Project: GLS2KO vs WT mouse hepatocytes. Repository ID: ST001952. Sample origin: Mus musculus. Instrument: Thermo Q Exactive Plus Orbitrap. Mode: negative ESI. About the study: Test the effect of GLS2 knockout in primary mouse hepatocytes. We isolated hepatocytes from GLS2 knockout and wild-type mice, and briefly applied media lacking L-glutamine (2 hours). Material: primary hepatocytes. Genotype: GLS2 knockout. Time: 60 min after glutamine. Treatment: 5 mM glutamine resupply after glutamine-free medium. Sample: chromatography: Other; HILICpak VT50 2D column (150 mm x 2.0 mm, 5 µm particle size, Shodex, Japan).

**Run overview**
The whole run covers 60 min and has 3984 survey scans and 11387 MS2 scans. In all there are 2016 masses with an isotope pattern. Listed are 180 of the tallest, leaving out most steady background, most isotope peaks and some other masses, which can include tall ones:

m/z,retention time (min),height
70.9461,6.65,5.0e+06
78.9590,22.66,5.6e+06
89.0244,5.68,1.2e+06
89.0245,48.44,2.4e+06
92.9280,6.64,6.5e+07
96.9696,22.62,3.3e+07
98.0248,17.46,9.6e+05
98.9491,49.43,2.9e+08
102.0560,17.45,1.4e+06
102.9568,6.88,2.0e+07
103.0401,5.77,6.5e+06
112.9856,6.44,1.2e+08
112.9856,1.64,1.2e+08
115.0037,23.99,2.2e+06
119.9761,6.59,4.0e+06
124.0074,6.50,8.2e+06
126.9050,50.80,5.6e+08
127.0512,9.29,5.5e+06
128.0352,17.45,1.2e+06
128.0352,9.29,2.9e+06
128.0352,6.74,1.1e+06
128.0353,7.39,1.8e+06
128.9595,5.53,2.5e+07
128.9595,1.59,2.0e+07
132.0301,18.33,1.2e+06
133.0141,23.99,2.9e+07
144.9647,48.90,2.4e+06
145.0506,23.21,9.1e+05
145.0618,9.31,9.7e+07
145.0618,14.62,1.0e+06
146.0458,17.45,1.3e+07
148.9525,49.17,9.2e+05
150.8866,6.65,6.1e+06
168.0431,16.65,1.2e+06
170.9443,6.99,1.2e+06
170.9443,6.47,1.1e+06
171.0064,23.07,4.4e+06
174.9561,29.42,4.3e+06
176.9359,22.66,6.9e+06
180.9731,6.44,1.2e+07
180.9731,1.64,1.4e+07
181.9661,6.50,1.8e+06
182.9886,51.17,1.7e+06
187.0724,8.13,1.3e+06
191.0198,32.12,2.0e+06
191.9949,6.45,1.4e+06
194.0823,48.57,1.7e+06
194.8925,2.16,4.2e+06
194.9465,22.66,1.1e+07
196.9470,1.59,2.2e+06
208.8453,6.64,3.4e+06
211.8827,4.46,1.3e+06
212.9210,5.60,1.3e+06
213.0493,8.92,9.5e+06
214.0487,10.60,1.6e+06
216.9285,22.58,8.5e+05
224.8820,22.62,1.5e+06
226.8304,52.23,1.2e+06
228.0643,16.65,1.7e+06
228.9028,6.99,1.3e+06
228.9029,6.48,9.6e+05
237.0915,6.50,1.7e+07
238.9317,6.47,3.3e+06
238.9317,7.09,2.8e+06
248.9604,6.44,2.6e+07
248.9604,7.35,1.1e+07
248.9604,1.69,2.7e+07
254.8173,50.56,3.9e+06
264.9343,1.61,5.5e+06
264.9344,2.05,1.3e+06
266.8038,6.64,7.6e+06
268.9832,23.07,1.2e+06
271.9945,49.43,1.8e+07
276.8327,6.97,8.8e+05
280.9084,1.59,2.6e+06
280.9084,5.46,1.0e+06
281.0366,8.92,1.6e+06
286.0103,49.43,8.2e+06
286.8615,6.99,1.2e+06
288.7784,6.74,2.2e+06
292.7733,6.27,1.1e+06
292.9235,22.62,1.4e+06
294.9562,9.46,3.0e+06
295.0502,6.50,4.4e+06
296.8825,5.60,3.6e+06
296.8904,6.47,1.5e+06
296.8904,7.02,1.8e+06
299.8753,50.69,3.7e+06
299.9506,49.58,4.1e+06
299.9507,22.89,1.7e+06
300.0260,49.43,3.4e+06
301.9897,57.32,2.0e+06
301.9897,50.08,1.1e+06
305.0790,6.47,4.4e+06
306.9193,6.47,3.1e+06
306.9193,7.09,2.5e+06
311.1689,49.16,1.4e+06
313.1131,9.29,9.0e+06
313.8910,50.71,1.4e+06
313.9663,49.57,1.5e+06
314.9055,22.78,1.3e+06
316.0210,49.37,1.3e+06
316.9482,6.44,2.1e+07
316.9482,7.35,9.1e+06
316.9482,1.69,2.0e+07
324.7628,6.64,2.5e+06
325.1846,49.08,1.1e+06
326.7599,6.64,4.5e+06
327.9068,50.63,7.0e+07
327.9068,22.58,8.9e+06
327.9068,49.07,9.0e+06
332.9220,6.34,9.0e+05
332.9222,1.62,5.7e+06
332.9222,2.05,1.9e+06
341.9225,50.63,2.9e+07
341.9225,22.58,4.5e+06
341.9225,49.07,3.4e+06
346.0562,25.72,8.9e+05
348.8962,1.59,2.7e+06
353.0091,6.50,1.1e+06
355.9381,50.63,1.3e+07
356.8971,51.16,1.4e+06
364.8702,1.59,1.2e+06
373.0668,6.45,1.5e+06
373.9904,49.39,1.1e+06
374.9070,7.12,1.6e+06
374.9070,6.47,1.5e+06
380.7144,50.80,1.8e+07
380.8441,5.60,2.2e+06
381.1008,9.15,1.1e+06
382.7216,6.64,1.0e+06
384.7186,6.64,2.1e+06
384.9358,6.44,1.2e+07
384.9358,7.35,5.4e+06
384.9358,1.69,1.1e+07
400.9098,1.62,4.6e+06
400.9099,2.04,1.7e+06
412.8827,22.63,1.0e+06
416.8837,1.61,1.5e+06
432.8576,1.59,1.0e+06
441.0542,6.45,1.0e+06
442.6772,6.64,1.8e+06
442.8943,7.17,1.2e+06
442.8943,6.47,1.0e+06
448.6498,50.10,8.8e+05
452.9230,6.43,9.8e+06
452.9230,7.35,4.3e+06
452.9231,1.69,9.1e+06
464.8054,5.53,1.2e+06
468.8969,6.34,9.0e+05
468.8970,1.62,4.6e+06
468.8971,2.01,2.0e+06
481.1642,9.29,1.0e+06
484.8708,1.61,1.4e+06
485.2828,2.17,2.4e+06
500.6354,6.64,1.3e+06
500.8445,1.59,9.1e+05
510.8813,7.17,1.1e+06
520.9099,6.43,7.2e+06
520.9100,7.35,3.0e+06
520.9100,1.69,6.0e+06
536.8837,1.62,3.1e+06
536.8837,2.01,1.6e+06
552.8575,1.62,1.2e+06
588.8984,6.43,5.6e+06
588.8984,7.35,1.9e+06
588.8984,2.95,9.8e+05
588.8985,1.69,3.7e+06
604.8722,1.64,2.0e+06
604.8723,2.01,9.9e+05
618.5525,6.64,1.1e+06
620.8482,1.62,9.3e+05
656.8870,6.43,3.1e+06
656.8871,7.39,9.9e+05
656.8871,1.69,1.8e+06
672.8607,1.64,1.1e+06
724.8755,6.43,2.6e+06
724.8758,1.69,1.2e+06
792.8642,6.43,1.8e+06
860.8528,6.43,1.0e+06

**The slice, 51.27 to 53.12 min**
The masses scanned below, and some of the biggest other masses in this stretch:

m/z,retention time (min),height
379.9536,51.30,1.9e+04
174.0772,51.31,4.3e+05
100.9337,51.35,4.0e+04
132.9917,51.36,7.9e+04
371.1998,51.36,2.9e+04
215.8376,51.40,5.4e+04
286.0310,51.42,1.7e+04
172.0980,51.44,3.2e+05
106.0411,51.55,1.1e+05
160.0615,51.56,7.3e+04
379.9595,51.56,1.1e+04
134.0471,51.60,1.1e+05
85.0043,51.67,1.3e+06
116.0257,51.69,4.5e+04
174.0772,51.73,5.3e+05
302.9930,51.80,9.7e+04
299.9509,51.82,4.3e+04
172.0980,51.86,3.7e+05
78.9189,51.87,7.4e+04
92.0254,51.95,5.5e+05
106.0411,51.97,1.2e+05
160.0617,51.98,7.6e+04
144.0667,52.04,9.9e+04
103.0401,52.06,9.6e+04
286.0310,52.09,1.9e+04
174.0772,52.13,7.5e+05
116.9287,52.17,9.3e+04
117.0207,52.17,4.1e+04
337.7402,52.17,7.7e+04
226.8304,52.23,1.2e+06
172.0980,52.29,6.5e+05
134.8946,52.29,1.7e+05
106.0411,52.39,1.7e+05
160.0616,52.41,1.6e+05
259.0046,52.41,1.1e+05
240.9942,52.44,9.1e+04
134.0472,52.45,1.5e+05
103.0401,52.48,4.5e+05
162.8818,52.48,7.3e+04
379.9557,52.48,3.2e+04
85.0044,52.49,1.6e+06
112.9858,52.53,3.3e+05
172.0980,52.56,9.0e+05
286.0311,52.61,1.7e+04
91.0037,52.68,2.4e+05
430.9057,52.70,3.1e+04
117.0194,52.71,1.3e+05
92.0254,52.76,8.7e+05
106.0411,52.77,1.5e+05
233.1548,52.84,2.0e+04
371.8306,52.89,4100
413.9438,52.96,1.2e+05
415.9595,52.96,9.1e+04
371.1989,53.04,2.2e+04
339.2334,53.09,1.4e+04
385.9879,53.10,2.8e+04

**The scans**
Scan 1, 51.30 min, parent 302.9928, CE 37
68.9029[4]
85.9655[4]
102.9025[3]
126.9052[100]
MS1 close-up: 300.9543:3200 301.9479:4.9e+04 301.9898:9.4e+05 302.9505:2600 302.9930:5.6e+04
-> Reads as inorganic or metal-containing ion. Confidence 0.65.

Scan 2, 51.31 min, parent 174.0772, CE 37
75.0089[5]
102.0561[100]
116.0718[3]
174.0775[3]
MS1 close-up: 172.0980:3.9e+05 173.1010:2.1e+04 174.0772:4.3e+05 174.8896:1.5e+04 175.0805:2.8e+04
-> Ion C7H12NO4-, likely [M-H]- of C7H13NO4; structure open. Confidence 0.98. Likely class: Carboxylic acids and derivatives.
Fragment ions: 174.0775: precursor; 102.0561: C4H8NO2- loss of C3H4O2; 75.0089: C2H3O3- loss of C5H9NO

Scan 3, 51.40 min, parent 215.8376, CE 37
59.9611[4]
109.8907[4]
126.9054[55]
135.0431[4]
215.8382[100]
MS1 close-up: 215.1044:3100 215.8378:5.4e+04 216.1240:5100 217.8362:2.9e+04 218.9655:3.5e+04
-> Reads as inorganic or metal-containing ion. Confidence 0.65.

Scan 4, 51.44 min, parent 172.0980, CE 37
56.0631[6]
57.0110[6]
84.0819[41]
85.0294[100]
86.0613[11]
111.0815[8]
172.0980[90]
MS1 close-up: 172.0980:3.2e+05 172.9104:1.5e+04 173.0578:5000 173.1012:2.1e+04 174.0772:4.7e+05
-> Ion C8H14NO3-, likely [M-H]- of C8H15NO3; structure open. Confidence 0.98.
Fragment ions: 172.0980: precursor; 111.0815: C7H11O- loss of CH3NO2; 86.0613: C4H8NO- loss of C4H6O2; 85.0294: C4H5O2- loss of C4H9NO; 84.0819: C5H10N- loss of C3H4O3
Possible structures for C8H15NO3 [M-H]- (probability): 0.32 CC(C)(C(=O)O)N1CCOCC1; 0.68 not listed

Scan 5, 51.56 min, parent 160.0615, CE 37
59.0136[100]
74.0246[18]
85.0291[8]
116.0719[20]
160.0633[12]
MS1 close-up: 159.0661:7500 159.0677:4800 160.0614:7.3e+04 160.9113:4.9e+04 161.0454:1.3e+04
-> Ion C6H10NO4-, likely [M-H]- of C6H11NO4; structure open. Confidence 0.97.
Fragment ions: 160.0633: precursor; 116.0719: C5H10NO2- loss of CO2; 85.0291: C4H5O2- loss of C2H5NO2; 74.0246: C2H4NO2- loss of C4H6O2; 59.0136: C2H3O2-
Possible structures for C6H11NO4 [M-H]- (probability): 0.26 4-[acetyl(hydroxy)amino]butanoic acid, CC(=O)N(O)CCCC(=O)O; 0.74 not listed

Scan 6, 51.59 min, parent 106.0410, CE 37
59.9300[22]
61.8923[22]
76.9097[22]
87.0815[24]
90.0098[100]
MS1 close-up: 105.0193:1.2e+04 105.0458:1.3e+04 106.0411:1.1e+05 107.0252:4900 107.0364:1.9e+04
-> Composition C5H4N3-; not identified further. Confidence 0.97.
Fragment ions: 90.0098: C4N3- loss of CH4

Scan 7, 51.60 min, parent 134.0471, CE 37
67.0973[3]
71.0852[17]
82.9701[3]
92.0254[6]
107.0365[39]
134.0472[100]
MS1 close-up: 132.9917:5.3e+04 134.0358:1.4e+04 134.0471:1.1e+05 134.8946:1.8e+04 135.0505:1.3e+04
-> Composition C5H4N5-; not identified further. Confidence 1.00.
Fragment ions: 134.0472: precursor; 107.0365: C4H3N4- loss of HCN; 92.0254: C4H2N3- loss of CH2N2

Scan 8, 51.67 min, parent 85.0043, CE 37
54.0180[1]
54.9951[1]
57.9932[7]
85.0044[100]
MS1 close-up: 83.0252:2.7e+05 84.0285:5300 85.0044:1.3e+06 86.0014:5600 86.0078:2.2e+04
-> Ion C2HN2O2-, likely [M-H]- of C2H2N2O2; structure open. Confidence 0.93.
Fragment ions: 85.0044: precursor; 57.9932: CNO2- loss of HCN
Possible structures for C2H2N2O2 [M-H]- (probability): 0.28 1-cyano-N-hydroxyformamide, N#CC(=O)NO; 0.72 not listed

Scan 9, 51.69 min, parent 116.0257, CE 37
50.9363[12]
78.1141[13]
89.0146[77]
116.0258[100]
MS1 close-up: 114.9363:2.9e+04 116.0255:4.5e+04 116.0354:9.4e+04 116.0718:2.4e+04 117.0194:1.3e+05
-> Ion C6H2N3-, likely [M-H]- of C6H3N3; structure open. Confidence 0.90. The spectrum may be mixed.

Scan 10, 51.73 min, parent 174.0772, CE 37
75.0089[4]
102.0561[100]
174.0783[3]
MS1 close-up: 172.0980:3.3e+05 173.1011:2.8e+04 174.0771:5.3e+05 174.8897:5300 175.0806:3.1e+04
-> Ion C7H12NO4-, likely [M-H]- of C7H13NO4; structure open. Confidence 0.98. Likely class: Carboxylic acids and derivatives.
Fragment ions: 174.0783: precursor; 102.0561: C4H8NO2- loss of C3H4O2; 75.0089: C2H3O3- loss of C5H9NO

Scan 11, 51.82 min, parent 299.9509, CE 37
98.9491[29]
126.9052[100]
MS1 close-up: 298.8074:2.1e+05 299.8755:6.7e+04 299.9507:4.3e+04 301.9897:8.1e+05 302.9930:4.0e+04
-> Reads as inorganic or metal-containing ion. Confidence 0.65. The spectrum may be mixed.

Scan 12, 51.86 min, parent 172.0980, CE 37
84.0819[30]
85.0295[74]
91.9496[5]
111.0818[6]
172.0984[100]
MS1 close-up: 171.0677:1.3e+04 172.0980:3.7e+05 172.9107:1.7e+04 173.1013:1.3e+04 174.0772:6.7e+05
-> Ion C8H14NO3-, likely [M-H]- of C8H15NO3; structure open. Confidence 0.98.
Fragment ions: 172.0984: precursor; 111.0818: C7H11O- loss of CH3NO2; 85.0295: C4H5O2- loss of C4H9NO; 84.0819: C5H10N- loss of C3H4O3

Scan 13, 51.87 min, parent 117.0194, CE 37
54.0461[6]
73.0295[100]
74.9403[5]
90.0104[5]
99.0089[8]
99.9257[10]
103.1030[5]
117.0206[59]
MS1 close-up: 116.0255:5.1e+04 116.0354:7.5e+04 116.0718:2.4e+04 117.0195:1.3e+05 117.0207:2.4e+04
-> Ion C4H5O4-, likely [M-H]- of C4H6O4; structure open. Confidence 0.96.
Fragment ions: 117.0206: precursor; 99.0089: C4H3O3- loss of H2O; 73.0295: C3H5O2- loss of CO2
Possible structures for C4H6O4 [M-H]- (probability): 0.36 Succinic acid, O=C(O)CCC(=O)O; 0.64 not listed

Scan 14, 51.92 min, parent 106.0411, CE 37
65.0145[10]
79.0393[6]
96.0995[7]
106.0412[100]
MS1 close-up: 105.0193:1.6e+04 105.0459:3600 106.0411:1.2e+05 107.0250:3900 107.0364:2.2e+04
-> Composition C5H4N3-; not identified further.

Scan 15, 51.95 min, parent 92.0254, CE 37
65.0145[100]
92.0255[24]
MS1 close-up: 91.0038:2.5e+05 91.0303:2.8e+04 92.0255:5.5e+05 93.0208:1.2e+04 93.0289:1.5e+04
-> Ion C4H2N3-, likely [M-H]- of C4H3N3; structure open. Confidence 0.99. Likely class: Organonitrogen compounds.
Fragment ions: 92.0255: precursor; 65.0145: C3HN2- loss of HCN
Possible structures for C4H3N3 [M-H]- (probability): 0.47 2-(aminomethylidene)propanedinitrile, N#CC(C#N)=CN; 0.05 2-aminobut-2-enedinitrile, N#CC=C(N)C#N; 0.04 1H-pyrazole-4-carbonitrile, N#Cc1cn[nH]c1; 0.44 not listed

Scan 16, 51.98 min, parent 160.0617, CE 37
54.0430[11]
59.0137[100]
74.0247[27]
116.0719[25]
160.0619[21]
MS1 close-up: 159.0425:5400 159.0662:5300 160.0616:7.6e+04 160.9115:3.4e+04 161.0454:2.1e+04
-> Composition C6H10NO4-; not identified further. Confidence 0.99.
Fragment ions: 160.0619: precursor; 116.0719: C5H10NO2- loss of CO2; 74.0247: C2H4NO2- loss of C4H6O2; 59.0137: C2H3O2-

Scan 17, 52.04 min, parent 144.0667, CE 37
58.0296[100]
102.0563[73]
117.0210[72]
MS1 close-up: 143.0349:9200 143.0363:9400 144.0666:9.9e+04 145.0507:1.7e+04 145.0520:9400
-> Ion C6H10NO3-, likely [M-H]- of C6H11NO3; structure open. Confidence 1.00. Likely class: Carboxylic acids and derivatives.
Fragment ions: 102.0563: C4H8NO2- loss of C2H2O; 58.0296: C2H4NO- loss of C4H6O2
Possible structures for C6H11NO3 [M-H]- (probability): 0.31 4-acetamidobutanoate, CC(=O)NCCCC(=O)O; 0.12 3-acetamidobutanoic acid, CC(=O)NC(C)CC(=O)O; 0.06 2-acetamidobutanoic acid, CCC(NC(C)=O)C(=O)O; 0.51 not listed

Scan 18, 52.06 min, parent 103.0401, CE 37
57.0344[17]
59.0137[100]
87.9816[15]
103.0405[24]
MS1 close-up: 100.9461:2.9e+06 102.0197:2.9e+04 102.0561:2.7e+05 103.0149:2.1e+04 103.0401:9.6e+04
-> Composition C4H7O3-; not identified further. Confidence 1.00.
Fragment ions: 103.0405: precursor; 59.0137: C2H3O2- loss of C2H4O; 57.0344: C3H5O- loss of CH2O2

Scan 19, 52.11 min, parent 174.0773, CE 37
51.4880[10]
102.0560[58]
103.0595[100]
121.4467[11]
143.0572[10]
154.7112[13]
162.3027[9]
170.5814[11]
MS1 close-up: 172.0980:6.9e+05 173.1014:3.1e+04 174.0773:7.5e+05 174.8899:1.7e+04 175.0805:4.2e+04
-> Ion C7H12NO4-, likely [M-H]- of C7H13NO4; structure open. Some main peaks are unassigned, so the spectrum may be mixed.

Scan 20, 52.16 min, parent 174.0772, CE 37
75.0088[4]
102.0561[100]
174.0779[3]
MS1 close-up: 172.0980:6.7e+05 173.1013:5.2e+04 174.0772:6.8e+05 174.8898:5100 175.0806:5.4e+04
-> Ion C7H12NO4-, likely [M-H]- of C7H13NO4; structure open. Confidence 0.98. Likely class: Carboxylic acids and derivatives.
Fragment ions: 174.0779: precursor; 102.0561: C4H8NO2- loss of C3H4O2; 75.0088: C2H3O3- loss of C5H9NO

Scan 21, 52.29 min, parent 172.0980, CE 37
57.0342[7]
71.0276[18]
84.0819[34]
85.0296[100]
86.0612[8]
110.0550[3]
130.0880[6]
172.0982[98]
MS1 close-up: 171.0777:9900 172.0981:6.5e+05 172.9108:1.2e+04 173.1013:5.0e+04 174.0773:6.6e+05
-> Ion C8H14NO3-, likely [M-H]- of C8H15NO3; structure open. Confidence 0.98.
Fragment ions: 172.0982: precursor; 130.0880: C6H12NO2- loss of C2H2O; 86.0612: C4H8NO- loss of C4H6O2; 85.0296: C4H5O2- loss of C4H9NO; 84.0819: C5H10N- loss of C3H4O3; 57.0342: C3H5O-
Possible structures for C8H15NO3 [M-H]- (probability): 0.32 CC(C)(C(=O)O)N1CCOCC1; 0.68 not listed

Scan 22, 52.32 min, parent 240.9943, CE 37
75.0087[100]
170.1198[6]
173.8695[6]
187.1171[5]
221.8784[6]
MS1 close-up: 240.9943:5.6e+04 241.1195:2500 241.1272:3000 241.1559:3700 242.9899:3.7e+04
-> Ranked ion formulas (unconfirmed): C6H10O6PS-, score 0.39.

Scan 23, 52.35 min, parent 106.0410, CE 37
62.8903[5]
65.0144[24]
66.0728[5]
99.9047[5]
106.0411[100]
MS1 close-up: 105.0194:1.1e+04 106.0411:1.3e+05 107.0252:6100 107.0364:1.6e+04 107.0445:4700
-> Composition C5H4N3-; not identified further. Confidence 0.92.
Fragment ions: 106.0411: precursor; 65.0144: C3HN2- loss of C2H3N

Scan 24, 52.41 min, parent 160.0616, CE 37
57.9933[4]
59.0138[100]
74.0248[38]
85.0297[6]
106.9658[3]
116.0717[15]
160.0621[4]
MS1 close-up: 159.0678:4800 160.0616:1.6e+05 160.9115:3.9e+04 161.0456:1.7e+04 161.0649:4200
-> Composition C6H10NO4-; not identified further. Confidence 1.00.
Fragment ions: 160.0621: precursor; 116.0717: C5H10NO2- loss of CO2; 85.0297: C4H5O2- loss of C2H5NO2; 74.0248: C2H4NO2- loss of C4H6O2; 59.0138: C2H3O2-; 57.9933: CNO2-

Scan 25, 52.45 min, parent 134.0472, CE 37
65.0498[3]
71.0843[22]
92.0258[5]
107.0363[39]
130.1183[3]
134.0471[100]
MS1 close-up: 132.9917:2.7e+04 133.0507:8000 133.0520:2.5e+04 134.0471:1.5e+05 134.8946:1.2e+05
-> Composition C5H4N5-; not identified further. Confidence 1.00.
Fragment ions: 134.0471: precursor; 107.0363: C4H3N4- loss of HCN; 92.0258: C4H2N3- loss of CH2N2

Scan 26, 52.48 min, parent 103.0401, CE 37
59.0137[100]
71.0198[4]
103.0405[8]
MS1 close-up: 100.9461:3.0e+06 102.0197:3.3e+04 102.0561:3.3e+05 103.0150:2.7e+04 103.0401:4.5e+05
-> Composition C4H7O3-; not identified further. Confidence 1.00.
Fragment ions: 103.0405: precursor; 59.0137: C2H3O2- loss of C2H4O

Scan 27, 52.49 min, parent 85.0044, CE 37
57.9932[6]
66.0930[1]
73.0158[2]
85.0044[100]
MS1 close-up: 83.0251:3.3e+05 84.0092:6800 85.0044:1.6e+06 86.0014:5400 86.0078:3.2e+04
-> Ion C2HN2O2-, likely [M-H]- of C2H2N2O2; structure open. Confidence 0.91.
Fragment ions: 85.0044: precursor; 57.9932: CNO2- loss of HCN
Possible structures for C2H2N2O2 [M-H]- (probability): 0.26 1-cyano-N-hydroxyformamide, N#CC(=O)NO; 0.74 not listed

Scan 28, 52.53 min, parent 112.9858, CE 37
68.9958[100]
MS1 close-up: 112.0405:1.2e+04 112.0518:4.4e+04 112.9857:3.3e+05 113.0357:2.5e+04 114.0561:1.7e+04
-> Composition C2F3O2-; not identified further. Confidence 0.93. Likely class: Carboxylic acids and derivatives. Possibly formed in the source.
Fragment ions: 68.9958: CF3- loss of CO2

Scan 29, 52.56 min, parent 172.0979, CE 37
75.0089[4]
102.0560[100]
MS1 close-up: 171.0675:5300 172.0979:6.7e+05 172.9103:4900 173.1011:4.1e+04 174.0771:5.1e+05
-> Ion C8H14NO3-, likely [M-H]- of C8H15NO3; structure open. Confidence 0.98. Likely class: Carboxylic acids and derivatives.
Fragment ions: 102.0560: C4H8NO2- loss of C4H6O

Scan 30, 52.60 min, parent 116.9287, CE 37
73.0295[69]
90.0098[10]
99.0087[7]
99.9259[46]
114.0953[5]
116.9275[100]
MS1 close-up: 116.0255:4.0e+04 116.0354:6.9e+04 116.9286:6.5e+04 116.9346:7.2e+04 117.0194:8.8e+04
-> No confident match or formula. The spectrum may be mixed.

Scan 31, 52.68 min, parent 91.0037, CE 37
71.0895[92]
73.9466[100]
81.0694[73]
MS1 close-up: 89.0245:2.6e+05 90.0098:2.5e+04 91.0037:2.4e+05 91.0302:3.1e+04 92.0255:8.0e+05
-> Tentative composition C2H3O4-.

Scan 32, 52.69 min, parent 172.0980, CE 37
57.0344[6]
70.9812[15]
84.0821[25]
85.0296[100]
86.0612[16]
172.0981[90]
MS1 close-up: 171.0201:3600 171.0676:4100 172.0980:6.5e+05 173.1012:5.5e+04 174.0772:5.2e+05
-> Ion C8H14NO3-, likely [M-H]- of C8H15NO3; structure open. Confidence 0.98.
Fragment ions: 172.0981: precursor; 86.0612: C4H8NO- loss of C4H6O2; 85.0296: C4H5O2- loss of C4H9NO; 84.0821: C5H10N- loss of C3H4O3; 57.0344: C3H5O-
Possible structures for C8H15NO3 [M-H]- (probability): 0.33 CC(C)(C(=O)O)N1CCOCC1; 0.67 not listed

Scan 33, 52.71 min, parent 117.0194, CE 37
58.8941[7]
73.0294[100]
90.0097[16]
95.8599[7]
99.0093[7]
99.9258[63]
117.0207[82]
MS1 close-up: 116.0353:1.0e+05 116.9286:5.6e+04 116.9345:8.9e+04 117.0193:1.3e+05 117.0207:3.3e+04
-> Ion C4H5O4-, likely [M-H]- of C4H6O4; structure open. Confidence 0.98.
Fragment ions: 117.0207: precursor; 99.0093: C4H3O3- loss of H2O; 73.0294: C3H5O2- loss of CO2
Possible structures for C4H6O4 [M-H]- (probability): 0.37 Succinic acid, O=C(O)CCC(=O)O; 0.63 not listed

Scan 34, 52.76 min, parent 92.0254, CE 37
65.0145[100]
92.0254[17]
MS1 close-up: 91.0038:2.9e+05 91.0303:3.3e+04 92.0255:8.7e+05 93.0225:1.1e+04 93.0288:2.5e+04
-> Ion C4H2N3-, likely [M-H]- of C4H3N3; structure open. Confidence 0.99. Likely class: Organonitrogen compounds.
Fragment ions: 92.0254: precursor; 65.0145: C3HN2- loss of HCN
Possible structures for C4H3N3 [M-H]- (probability): 0.47 2-(aminomethylidene)propanedinitrile, N#CC(C#N)=CN; 0.05 2-aminobut-2-enedinitrile, N#CC=C(N)C#N; 0.04 1H-pyrazole-4-carbonitrile, N#Cc1cn[nH]c1; 0.44 not listed

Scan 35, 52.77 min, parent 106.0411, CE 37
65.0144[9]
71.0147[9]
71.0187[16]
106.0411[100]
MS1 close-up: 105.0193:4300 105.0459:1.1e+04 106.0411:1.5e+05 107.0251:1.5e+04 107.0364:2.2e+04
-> Tentative composition C5H4N3-.

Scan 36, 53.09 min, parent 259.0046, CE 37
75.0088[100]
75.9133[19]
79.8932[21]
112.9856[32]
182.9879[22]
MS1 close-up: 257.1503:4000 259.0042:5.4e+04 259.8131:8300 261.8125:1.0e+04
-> Reads as inorganic or metal-containing ion. Confidence 0.65.

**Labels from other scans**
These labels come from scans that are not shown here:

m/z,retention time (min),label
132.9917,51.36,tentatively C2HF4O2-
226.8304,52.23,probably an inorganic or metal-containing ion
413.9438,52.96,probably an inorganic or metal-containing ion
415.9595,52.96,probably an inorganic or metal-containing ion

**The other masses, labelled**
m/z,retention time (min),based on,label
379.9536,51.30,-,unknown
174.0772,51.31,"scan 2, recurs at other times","probably C7H13NO4 [M-H]- (perhaps background, or a peak's tail)"
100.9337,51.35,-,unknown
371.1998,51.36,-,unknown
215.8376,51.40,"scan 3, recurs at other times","probably an inorganic or metal-containing ion (perhaps background, or a peak's tail)"
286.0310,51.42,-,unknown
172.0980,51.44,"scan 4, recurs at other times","probably C8H15NO3 [M-H]- (perhaps background, or a peak's tail)"
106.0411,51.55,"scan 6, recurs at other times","C5H4N3- (perhaps background, or a peak's tail)"
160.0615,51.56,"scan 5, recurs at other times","probably C6H11NO4 [M-H]- (perhaps background, or a peak's tail)"
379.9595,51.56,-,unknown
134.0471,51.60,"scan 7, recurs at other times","C5H4N5- (perhaps background, or a peak's tail)"
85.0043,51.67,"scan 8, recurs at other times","probably C2H2N2O2 [M-H]- (perhaps background, or a peak's tail)"
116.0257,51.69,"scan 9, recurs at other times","probably C6H3N3 [M-H]- (the spectrum may be mixed) (perhaps background, or a peak's tail)"
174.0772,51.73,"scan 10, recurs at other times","probably C7H13NO4 [M-H]- (perhaps background, or a peak's tail)"
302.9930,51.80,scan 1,probably an inorganic or metal-containing ion
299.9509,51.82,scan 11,probably an inorganic or metal-containing ion
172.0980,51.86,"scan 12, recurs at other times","probably C8H15NO3 [M-H]- (perhaps background, or a peak's tail)"
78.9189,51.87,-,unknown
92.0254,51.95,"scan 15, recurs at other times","probably C4H3N3 [M-H]- (perhaps background, or a peak's tail)"
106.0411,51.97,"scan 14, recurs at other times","probably C5H4N3- (perhaps background, or a peak's tail)"
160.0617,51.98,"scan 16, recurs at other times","C6H10NO4- (perhaps background, or a peak's tail)"
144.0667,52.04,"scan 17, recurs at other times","probably C6H11NO3 [M-H]- (perhaps background, or a peak's tail)"
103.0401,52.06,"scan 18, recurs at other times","C4H7O3- (perhaps background, or a peak's tail)"
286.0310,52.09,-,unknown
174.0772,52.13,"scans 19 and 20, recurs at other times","probably C7H13NO4 [M-H]- (the spectrum may be mixed) (perhaps background, or a peak's tail)"
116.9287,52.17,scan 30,unknown
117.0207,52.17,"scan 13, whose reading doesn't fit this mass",unknown
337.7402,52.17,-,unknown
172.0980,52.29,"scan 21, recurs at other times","probably C8H15NO3 [M-H]- (perhaps background, or a peak's tail)"
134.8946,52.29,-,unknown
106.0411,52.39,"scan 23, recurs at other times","C5H4N3- (perhaps background, or a peak's tail)"
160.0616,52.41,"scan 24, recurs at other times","C6H10NO4- (perhaps background, or a peak's tail)"
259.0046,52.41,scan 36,probably an inorganic or metal-containing ion
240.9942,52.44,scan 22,unknown
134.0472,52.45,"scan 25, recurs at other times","C5H4N5- (perhaps background, or a peak's tail)"
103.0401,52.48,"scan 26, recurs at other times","C4H7O3- (perhaps background, or a peak's tail)"
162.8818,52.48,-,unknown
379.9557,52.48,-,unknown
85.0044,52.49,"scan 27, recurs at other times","probably C2H2N2O2 [M-H]- (perhaps background, or a peak's tail)"
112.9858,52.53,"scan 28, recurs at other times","C2F3O2- (perhaps background, or a peak's tail)"
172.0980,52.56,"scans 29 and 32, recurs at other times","probably C8H15NO3 [M-H]- (perhaps background, or a peak's tail)"
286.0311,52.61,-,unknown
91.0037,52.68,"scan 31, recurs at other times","tentatively C2H3O4- (perhaps background, or a peak's tail)"
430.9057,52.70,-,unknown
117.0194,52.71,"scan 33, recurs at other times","probably C4H6O4 [M-H]- (perhaps background, or a peak's tail)"
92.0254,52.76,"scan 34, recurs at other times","probably C4H3N3 [M-H]- (perhaps background, or a peak's tail)"
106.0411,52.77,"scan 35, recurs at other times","tentatively C5H4N3- (perhaps background, or a peak's tail)"
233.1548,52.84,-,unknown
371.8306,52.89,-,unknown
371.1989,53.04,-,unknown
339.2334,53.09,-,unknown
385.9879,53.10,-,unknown